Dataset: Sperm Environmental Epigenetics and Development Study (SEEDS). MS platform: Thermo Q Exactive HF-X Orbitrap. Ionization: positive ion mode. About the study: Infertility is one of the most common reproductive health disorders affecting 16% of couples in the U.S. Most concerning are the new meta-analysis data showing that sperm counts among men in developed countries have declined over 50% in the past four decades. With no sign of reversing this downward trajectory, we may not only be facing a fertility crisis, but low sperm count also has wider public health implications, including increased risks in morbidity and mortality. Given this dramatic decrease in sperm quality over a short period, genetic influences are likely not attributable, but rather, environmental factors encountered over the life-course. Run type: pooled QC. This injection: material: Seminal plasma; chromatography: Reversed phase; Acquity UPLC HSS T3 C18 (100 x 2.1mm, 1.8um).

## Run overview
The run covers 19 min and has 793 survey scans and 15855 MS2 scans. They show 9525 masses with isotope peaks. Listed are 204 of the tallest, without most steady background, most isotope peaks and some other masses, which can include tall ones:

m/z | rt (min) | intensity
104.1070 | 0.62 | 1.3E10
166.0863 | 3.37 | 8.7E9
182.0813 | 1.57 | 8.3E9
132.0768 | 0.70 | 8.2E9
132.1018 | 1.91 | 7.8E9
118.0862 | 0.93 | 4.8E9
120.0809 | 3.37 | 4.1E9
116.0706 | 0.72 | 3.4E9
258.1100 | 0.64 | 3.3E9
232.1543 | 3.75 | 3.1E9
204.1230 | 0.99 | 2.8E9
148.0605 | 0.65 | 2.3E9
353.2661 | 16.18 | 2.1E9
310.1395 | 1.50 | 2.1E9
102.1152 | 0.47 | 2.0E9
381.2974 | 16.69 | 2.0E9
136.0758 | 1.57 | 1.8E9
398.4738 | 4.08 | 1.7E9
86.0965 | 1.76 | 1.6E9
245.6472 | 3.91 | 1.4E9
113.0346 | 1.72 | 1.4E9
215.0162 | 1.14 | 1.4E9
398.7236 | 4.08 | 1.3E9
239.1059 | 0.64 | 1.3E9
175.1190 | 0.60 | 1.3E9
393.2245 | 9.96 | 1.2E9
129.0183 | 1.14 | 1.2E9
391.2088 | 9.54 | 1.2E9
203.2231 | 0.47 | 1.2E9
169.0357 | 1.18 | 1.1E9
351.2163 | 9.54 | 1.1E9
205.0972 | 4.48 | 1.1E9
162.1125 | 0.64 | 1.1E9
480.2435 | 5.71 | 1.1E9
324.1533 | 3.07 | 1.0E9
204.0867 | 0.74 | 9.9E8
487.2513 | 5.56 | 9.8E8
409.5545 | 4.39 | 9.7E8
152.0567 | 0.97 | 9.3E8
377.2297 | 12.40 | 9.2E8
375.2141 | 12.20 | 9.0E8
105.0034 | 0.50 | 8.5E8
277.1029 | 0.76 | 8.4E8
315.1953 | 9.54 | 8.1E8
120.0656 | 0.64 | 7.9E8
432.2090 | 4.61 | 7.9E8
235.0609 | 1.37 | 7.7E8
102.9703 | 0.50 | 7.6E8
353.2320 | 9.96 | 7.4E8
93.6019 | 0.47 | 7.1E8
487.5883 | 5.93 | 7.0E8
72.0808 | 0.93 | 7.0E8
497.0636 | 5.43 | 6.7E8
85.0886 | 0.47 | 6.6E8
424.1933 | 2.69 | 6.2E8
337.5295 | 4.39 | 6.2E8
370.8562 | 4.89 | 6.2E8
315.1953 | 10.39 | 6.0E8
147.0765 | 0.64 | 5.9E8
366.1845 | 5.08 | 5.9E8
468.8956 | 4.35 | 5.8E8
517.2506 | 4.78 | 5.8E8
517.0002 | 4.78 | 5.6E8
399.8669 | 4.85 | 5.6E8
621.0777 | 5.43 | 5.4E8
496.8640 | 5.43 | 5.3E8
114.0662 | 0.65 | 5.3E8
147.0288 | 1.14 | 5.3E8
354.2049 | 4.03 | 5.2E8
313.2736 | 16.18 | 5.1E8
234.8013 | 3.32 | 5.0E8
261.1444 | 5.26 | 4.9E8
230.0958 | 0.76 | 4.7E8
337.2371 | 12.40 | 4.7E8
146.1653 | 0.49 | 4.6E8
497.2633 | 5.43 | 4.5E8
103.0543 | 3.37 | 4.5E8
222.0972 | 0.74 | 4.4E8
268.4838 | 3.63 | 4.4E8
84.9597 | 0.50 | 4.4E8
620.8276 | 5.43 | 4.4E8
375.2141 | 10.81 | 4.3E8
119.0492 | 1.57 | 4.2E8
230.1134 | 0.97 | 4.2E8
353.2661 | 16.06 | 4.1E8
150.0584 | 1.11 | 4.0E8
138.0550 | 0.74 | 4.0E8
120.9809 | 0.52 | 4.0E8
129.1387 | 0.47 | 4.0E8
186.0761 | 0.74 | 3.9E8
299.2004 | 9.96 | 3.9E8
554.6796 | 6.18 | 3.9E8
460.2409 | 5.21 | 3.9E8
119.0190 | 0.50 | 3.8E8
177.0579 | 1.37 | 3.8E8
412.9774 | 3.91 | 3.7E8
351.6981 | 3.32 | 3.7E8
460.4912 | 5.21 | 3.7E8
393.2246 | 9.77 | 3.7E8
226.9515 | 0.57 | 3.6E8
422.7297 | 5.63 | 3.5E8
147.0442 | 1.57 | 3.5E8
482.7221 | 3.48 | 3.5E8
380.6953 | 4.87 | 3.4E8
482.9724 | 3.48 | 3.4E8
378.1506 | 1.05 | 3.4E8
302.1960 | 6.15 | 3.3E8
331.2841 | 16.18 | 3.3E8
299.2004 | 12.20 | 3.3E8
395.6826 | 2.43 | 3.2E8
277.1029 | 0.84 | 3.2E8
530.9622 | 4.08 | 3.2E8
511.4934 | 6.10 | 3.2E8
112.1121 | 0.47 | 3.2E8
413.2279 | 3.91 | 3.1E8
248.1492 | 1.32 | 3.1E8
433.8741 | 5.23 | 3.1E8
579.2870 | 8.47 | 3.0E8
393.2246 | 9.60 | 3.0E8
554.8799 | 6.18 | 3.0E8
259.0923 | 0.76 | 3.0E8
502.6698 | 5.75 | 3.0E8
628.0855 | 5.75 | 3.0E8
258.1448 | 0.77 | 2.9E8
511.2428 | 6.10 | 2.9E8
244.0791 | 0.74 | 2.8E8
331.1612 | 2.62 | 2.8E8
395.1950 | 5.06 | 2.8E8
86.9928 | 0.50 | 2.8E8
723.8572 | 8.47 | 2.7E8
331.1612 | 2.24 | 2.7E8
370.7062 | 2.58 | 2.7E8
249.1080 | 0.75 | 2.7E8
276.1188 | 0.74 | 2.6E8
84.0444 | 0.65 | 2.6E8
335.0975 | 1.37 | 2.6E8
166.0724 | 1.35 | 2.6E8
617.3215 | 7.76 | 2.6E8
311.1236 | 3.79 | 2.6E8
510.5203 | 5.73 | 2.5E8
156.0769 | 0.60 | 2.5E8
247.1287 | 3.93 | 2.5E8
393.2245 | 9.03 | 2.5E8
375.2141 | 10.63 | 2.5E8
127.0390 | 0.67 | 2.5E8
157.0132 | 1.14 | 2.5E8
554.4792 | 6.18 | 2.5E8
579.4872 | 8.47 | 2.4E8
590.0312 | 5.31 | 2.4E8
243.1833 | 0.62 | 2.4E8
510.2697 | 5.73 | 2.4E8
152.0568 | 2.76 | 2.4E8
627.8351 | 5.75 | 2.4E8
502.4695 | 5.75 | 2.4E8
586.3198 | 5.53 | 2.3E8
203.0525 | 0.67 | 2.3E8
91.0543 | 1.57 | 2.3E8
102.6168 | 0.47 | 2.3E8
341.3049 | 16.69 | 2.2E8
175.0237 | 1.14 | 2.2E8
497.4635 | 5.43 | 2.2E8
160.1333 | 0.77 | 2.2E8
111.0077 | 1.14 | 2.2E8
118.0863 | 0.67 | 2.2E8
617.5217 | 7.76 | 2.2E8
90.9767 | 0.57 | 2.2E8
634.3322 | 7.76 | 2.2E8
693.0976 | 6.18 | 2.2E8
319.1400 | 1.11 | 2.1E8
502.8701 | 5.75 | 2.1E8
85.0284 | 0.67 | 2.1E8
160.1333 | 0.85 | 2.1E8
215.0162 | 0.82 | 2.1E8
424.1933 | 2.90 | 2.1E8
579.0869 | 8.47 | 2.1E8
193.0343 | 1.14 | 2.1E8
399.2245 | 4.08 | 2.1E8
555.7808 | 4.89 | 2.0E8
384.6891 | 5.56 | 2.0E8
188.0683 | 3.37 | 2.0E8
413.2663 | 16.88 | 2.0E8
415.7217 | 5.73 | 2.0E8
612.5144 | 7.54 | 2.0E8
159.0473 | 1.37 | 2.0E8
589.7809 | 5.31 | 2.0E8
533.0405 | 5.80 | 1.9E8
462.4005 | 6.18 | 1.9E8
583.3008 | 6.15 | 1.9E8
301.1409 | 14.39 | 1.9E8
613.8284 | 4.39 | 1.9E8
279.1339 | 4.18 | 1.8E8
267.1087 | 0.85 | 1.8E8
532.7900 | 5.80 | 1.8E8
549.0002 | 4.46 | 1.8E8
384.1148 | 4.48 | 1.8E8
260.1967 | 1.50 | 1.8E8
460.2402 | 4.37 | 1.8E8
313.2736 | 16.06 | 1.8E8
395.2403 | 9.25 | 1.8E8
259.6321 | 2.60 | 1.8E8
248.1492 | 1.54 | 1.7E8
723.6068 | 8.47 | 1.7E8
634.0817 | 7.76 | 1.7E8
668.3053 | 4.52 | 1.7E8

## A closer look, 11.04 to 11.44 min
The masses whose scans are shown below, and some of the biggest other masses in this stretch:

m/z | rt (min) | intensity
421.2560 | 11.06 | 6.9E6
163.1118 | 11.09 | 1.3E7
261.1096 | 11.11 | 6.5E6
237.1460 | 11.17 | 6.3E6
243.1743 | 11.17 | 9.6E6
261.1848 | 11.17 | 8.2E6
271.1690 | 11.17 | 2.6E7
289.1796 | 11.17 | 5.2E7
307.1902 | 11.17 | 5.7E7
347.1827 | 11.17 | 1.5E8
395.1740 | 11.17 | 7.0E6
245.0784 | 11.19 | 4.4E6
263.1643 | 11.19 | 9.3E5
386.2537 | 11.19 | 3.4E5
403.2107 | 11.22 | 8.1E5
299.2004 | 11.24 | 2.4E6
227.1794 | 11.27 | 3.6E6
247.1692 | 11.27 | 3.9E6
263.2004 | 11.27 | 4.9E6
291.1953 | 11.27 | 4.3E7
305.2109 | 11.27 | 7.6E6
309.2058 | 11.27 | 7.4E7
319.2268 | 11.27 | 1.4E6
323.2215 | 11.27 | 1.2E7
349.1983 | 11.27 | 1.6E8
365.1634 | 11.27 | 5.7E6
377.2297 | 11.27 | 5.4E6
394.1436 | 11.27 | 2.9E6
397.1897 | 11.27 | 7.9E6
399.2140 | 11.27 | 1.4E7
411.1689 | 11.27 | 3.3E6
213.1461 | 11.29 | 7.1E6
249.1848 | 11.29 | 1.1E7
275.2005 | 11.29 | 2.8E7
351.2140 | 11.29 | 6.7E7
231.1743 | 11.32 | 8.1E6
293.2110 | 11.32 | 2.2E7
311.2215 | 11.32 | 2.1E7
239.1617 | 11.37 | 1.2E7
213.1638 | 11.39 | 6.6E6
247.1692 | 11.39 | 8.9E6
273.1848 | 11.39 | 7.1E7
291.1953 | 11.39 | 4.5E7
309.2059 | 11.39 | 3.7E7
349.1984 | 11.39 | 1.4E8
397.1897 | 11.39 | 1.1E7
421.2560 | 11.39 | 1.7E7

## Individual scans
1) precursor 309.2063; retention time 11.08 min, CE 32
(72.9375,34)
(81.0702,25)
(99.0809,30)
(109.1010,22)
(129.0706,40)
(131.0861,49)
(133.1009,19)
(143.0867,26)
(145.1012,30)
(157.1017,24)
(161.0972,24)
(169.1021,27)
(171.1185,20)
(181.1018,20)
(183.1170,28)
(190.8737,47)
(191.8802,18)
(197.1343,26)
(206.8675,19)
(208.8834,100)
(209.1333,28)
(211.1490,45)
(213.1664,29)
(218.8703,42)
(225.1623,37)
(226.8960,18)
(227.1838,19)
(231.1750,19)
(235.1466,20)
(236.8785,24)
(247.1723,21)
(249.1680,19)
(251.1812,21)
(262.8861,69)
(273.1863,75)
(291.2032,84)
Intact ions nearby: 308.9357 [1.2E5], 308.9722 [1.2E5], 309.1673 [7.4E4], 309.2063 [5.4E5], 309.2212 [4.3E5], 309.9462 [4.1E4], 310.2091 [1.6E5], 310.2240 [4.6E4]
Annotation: Precursor loses 2 H2O to 273.1863. Tentative composition C18H29O4+. The spectrum may be mixed.

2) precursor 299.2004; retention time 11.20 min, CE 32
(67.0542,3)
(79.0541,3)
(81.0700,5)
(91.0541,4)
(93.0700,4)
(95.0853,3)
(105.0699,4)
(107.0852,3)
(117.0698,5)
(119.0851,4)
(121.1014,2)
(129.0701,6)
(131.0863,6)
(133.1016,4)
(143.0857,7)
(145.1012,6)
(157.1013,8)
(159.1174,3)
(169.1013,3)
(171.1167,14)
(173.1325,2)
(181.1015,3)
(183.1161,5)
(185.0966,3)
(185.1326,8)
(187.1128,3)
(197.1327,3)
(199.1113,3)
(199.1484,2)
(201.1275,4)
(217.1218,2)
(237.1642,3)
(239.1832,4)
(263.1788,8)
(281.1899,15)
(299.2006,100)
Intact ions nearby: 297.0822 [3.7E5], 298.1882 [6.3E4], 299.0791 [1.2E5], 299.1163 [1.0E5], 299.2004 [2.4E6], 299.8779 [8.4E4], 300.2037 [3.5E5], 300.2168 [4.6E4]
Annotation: Composition C20H27O2+; not identified further. (p = 1.00)

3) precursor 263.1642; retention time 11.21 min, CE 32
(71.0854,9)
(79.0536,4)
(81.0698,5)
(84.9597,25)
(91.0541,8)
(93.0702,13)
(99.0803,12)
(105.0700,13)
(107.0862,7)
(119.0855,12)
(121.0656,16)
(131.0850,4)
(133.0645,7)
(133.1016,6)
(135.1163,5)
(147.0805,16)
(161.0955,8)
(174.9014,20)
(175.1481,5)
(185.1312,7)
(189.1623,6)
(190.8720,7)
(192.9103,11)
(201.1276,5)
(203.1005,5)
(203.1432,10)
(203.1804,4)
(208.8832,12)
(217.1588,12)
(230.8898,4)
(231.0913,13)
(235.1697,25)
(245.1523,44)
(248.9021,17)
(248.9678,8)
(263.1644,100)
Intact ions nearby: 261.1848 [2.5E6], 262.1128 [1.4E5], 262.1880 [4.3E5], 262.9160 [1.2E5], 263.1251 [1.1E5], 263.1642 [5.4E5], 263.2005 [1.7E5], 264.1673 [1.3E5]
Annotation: Precursor loses CO to 235.1697, CH2O2 to 217.1588, C2H4O2 to 203.1432. Composition C16H23O3+; not identified further. This scan alone may not settle the call. (p = 0.98)

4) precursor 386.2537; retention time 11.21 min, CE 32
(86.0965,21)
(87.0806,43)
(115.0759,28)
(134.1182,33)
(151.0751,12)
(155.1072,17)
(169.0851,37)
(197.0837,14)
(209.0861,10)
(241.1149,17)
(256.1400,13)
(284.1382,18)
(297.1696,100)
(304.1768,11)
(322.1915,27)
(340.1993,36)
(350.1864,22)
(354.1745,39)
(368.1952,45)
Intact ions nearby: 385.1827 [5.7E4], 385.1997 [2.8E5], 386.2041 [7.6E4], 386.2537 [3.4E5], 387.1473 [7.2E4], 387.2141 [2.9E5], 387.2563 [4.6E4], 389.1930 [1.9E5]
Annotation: By mass alone: 155.1072 C9H15O2+, 134.1182 C6H16NO2+, 115.0759 C6H11O2+, 87.0806 C5H11O+, 86.0965 C5H12N+. Often a marker: 86.0965 (leucine or isoleucine immonium); isomers are possible. Formula: undetermined. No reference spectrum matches.

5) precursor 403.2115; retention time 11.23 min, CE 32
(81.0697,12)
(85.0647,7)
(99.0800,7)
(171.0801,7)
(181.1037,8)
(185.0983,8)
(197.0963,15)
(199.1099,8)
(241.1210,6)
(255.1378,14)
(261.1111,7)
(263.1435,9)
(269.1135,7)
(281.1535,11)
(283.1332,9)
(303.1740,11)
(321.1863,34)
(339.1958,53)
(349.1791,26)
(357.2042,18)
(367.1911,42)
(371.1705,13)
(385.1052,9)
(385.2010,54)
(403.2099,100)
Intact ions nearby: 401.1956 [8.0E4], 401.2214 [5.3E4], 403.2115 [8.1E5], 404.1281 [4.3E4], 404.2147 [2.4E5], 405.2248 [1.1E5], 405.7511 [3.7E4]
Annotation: Composition C23H31O6+; not identified further. (p = 0.99)

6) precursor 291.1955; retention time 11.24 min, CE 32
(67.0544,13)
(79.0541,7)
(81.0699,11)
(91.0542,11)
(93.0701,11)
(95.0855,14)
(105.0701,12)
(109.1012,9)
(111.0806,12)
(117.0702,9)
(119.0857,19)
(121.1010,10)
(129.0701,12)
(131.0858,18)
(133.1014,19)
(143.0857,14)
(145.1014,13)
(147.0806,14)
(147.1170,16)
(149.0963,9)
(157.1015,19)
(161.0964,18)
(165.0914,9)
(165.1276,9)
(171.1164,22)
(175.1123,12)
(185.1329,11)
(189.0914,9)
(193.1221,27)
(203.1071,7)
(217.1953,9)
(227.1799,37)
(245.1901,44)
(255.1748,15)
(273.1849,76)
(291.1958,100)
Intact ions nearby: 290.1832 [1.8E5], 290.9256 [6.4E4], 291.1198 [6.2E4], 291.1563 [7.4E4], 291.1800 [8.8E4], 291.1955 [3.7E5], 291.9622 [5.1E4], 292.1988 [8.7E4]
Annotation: Assigned product ions: 273.1849 C18H25O2+, 245.1901 C17H25O+. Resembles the [M+H]+ spectrum of parthenolide (C=C1C(=O)OC2C1CCC(C)=CCCC1(C)OC21, m/z 249.1485); the precursor differs by +C3H6. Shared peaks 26, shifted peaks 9. Formula C18H26O3, [M+H]+. The link is tentative.

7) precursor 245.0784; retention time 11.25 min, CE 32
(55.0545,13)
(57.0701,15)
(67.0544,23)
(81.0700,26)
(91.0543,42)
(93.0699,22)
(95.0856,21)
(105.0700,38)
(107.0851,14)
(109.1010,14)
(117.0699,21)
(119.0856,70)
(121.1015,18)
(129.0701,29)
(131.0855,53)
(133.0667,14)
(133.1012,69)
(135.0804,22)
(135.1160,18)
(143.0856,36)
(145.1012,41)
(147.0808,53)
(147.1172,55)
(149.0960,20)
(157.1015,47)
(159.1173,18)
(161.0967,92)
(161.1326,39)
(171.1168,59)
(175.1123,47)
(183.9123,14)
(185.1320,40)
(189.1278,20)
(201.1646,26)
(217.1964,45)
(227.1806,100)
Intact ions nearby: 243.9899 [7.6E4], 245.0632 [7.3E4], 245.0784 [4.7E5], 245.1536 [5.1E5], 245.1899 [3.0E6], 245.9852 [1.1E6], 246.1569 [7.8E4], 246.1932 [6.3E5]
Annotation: Tentative composition C12H14NaO4+. (p = 0.59) The spectrum may be mixed.

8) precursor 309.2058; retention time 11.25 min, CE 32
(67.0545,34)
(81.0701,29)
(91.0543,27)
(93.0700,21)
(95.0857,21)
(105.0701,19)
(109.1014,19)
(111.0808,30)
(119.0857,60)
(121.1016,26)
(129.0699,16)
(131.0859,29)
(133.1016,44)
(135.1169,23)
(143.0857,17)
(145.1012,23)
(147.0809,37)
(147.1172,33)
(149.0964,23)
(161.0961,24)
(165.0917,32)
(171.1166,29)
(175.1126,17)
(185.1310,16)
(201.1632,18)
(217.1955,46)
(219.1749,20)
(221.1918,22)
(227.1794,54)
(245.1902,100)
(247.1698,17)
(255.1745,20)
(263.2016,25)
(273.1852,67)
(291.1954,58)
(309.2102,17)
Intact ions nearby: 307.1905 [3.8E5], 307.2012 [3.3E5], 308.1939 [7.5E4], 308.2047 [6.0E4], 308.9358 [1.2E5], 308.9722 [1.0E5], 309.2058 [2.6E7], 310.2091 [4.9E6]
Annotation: Peaks explained: 273.1852 C18H25O2+, 245.1902 C17H25O+, 119.0857 C9H11+. Composition C18H29O4+; not identified further. (p = 0.99)

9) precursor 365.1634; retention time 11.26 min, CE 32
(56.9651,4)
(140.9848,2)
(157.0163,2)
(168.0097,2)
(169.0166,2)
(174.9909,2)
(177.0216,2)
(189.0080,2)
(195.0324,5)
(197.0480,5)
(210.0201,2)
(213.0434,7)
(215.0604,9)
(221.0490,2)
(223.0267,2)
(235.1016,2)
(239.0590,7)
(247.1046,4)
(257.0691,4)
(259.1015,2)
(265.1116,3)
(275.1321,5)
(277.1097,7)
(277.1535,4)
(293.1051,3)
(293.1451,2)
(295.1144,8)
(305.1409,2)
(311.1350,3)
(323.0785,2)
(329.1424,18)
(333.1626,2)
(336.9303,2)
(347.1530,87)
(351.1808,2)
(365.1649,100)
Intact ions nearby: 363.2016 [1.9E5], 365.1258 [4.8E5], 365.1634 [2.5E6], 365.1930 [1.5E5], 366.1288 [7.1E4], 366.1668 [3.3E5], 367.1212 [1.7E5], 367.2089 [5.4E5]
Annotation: Precursor loses H2O to 347.1530, 2 H2O to 329.1424. Ranked ion formulas (unconfirmed): C16H29O7S+ 0.09. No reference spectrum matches.

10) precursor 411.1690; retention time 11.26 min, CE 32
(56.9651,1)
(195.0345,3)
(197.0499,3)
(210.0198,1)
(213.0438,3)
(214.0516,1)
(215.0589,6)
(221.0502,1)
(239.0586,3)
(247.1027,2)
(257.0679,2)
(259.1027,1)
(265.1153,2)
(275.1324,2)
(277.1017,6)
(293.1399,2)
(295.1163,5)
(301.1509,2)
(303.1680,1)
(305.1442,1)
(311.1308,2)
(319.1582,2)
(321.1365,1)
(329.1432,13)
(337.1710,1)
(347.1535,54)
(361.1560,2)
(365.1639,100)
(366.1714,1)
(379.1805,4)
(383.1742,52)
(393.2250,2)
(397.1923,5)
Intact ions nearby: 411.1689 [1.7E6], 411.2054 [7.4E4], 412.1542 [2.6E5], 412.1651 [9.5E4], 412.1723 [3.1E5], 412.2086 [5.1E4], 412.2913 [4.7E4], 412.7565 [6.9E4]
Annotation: Precursor loses CO to 383.1742, CH2O2 to 365.1639, CH2O2 + H2O to 347.1535. Formula: undetermined. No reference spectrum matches.

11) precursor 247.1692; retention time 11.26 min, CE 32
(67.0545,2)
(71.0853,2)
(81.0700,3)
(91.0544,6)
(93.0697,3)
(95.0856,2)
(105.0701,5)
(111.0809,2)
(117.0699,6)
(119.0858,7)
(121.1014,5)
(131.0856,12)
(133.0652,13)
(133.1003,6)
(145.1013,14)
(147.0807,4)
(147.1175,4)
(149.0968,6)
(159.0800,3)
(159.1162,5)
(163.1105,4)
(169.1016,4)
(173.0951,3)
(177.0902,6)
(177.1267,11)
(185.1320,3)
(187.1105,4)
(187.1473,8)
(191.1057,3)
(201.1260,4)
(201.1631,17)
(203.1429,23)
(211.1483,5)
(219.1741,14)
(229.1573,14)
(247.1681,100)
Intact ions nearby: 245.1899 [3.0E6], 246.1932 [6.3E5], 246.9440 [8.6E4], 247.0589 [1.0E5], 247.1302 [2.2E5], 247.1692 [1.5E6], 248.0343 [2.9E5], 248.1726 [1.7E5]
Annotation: Assigned product ions: 219.1741 C15H23O+, 203.1429 C14H19O+, 201.1631 C15H21+, 145.1013 C11H13+, 133.0652 C9H9O+, 131.0856 C10H11+. Composition C16H23O2+; not identified further. (p = 1.00)

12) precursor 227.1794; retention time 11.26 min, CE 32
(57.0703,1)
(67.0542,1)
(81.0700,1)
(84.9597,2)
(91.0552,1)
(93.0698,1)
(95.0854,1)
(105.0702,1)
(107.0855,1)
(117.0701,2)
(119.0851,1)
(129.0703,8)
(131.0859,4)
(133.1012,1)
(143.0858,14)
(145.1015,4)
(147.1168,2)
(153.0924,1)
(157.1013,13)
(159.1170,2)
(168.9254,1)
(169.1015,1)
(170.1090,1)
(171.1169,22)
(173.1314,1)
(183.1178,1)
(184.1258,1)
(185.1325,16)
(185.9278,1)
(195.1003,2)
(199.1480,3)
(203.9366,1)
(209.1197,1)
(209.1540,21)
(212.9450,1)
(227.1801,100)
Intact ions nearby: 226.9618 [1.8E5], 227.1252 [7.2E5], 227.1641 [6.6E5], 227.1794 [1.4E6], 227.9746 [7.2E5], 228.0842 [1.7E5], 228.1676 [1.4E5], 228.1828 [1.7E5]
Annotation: Fragment formulas: 185.1325 C14H17+, 171.1169 C13H15+, 157.1013 C12H13+, 145.1015 C11H13+, 143.0858 C11H11+, 129.0703 C10H9+. Composition C17H23+; not identified further. (p = 1.00)

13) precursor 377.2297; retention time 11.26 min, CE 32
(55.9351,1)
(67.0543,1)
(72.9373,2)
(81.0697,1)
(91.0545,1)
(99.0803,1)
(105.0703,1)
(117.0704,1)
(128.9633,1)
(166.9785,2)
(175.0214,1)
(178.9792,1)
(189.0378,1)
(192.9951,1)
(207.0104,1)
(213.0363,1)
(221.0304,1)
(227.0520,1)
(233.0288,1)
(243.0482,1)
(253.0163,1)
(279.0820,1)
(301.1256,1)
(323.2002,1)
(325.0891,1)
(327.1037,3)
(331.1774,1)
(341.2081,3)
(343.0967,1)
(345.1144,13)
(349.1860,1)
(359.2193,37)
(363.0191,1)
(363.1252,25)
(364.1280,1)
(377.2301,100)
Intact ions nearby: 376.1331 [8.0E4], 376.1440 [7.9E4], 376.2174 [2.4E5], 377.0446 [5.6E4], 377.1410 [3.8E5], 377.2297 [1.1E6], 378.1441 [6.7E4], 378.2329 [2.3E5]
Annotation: Precursor loses H2O to 359.2193. Ion C20H34NaO5+, likely [M+Na]+ of C20H34O5; structure open.

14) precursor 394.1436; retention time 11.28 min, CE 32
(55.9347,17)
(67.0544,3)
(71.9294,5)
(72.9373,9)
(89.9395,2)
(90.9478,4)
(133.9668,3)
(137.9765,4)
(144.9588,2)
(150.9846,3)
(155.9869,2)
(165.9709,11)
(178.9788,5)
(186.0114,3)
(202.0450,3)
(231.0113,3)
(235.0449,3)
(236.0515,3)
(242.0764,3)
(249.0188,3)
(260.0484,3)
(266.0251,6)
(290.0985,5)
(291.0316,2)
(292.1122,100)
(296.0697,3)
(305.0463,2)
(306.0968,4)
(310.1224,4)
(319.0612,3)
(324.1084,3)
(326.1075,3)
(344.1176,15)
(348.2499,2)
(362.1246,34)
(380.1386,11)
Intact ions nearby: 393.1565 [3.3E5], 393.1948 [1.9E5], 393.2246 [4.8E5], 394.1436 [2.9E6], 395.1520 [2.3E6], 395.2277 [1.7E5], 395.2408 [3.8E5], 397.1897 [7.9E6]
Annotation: Probably not a sample metabolite as such: iron adduct ion, FeC16H33NO4Cl+. (p = 0.60)

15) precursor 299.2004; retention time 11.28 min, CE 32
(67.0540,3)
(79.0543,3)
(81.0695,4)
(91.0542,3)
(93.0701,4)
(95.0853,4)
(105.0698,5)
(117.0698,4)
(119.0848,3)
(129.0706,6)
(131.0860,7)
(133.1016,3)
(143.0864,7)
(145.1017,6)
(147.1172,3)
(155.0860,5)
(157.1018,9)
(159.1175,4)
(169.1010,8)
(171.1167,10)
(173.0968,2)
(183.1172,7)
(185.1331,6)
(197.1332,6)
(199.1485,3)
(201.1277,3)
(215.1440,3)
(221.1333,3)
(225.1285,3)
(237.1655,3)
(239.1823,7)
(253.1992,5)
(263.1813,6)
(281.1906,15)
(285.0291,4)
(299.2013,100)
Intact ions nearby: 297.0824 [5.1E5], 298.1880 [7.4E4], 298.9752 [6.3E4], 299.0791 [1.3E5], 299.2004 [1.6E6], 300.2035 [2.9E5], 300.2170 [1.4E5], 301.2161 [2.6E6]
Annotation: Fragments: 281.1906 C20H25O+, 171.1167 C13H15+. Composition C20H27O2+; not identified further. (p = 1.00)

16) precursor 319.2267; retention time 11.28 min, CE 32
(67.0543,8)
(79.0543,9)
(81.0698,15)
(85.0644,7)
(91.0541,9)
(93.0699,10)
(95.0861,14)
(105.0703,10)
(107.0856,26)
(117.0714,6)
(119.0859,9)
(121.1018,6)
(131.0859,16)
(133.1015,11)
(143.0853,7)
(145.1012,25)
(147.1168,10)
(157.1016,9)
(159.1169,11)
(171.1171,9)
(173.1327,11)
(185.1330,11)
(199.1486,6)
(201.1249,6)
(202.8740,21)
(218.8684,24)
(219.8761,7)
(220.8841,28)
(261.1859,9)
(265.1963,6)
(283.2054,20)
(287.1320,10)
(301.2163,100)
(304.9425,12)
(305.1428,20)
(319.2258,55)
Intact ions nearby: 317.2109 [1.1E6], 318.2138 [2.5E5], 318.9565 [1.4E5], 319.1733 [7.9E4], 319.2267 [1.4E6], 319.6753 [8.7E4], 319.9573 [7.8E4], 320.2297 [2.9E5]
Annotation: Composition C20H31O3+; not identified further. (p = 1.00)

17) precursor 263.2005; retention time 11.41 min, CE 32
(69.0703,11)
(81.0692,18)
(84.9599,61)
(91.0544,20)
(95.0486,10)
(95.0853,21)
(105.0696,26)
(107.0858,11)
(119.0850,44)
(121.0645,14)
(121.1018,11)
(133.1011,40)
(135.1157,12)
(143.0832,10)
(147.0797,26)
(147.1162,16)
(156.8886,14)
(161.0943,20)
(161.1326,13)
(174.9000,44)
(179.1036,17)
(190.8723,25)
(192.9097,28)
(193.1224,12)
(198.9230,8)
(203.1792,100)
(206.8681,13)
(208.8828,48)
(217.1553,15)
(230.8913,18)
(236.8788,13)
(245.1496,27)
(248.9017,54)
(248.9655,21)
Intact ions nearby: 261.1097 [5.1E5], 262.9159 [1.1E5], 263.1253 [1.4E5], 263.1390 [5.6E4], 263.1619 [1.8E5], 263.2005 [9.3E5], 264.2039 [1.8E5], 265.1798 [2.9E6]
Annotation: Precursor loses C2H4O2 to 203.1792. Composition C17H27O2+; not identified further. This scan alone may not settle the call.

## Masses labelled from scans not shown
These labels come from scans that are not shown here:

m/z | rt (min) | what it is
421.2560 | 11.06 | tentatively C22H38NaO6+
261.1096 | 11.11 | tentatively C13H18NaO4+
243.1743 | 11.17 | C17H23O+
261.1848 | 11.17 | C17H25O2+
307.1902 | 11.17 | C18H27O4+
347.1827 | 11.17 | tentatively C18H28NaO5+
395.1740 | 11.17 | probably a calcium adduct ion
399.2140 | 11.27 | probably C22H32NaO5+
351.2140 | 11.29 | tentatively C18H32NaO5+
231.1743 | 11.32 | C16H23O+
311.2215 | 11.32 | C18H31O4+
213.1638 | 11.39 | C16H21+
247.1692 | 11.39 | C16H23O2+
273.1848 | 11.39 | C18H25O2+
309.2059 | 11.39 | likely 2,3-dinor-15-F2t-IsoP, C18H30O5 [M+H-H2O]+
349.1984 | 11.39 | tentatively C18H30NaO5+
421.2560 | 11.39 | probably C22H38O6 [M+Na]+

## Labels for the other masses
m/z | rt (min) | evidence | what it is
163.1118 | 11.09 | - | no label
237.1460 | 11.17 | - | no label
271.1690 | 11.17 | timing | probably [M+H-2H2O]+ of the molecule that gives 307.1902 (C18H26O4)
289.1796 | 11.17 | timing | probably [M+H-H2O]+ of the molecule that gives 307.1902 (C18H26O4)
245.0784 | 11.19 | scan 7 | tentatively C12H14NaO4+ (the spectrum may be mixed)
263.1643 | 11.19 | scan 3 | probably C16H23O3+
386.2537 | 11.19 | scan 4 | no label
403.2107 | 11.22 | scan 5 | C23H31O6+
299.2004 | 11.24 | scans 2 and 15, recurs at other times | C20H27O2+ (perhaps background, or a peak's tail)
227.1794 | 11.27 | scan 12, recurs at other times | C17H23+ (perhaps background, or a peak's tail)
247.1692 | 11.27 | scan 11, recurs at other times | C16H23O2+ (perhaps background, or a peak's tail)
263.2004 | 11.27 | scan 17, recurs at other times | probably C17H27O2+ (perhaps background, or a peak's tail)
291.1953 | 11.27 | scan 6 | probably C18H26O3 [M+H]+
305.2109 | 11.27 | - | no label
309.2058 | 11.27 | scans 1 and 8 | tentatively C18H29O4+ (the spectrum may be mixed)
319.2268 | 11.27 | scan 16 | C20H31O3+
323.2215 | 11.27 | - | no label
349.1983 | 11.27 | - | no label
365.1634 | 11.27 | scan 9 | no label
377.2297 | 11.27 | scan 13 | probably C20H34O5 [M+Na]+
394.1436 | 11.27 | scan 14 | probably an iron adduct ion
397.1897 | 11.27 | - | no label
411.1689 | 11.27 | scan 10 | no label
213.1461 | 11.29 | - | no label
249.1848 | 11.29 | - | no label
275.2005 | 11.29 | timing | probably [M+H-2H2O]+ of the molecule that gives 311.2215 (C18H30O4)
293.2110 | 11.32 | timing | probably [M+H-H2O]+ of the molecule that gives 311.2215 (C18H30O4)
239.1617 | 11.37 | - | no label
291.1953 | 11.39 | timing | probably [M+H-2H2O]+ of the molecule that gives 309.2059 (likely 2,3-dinor-15-F2t-IsoP)
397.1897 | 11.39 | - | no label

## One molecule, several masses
- At 11.17 min, 3 masses probably come from one molecule, C18H26O4: 307.1902 [M+H]+, 289.1796 [M+H-H2O]+ and 271.1690 [M+H-2H2O]+.
- At 11.32 min, 3 masses probably come from one molecule, C18H30O4: 311.2215 [M+H]+, 293.2110 [M+H-H2O]+ and 275.2005 [M+H-2H2O]+.
- At 11.39 min, 2 masses probably come from one molecule, likely 2,3-dinor-15-F2t-IsoP (C18H30O5): 309.2059 [M+H-H2O]+ and 291.1953 [M+H-2H2O]+.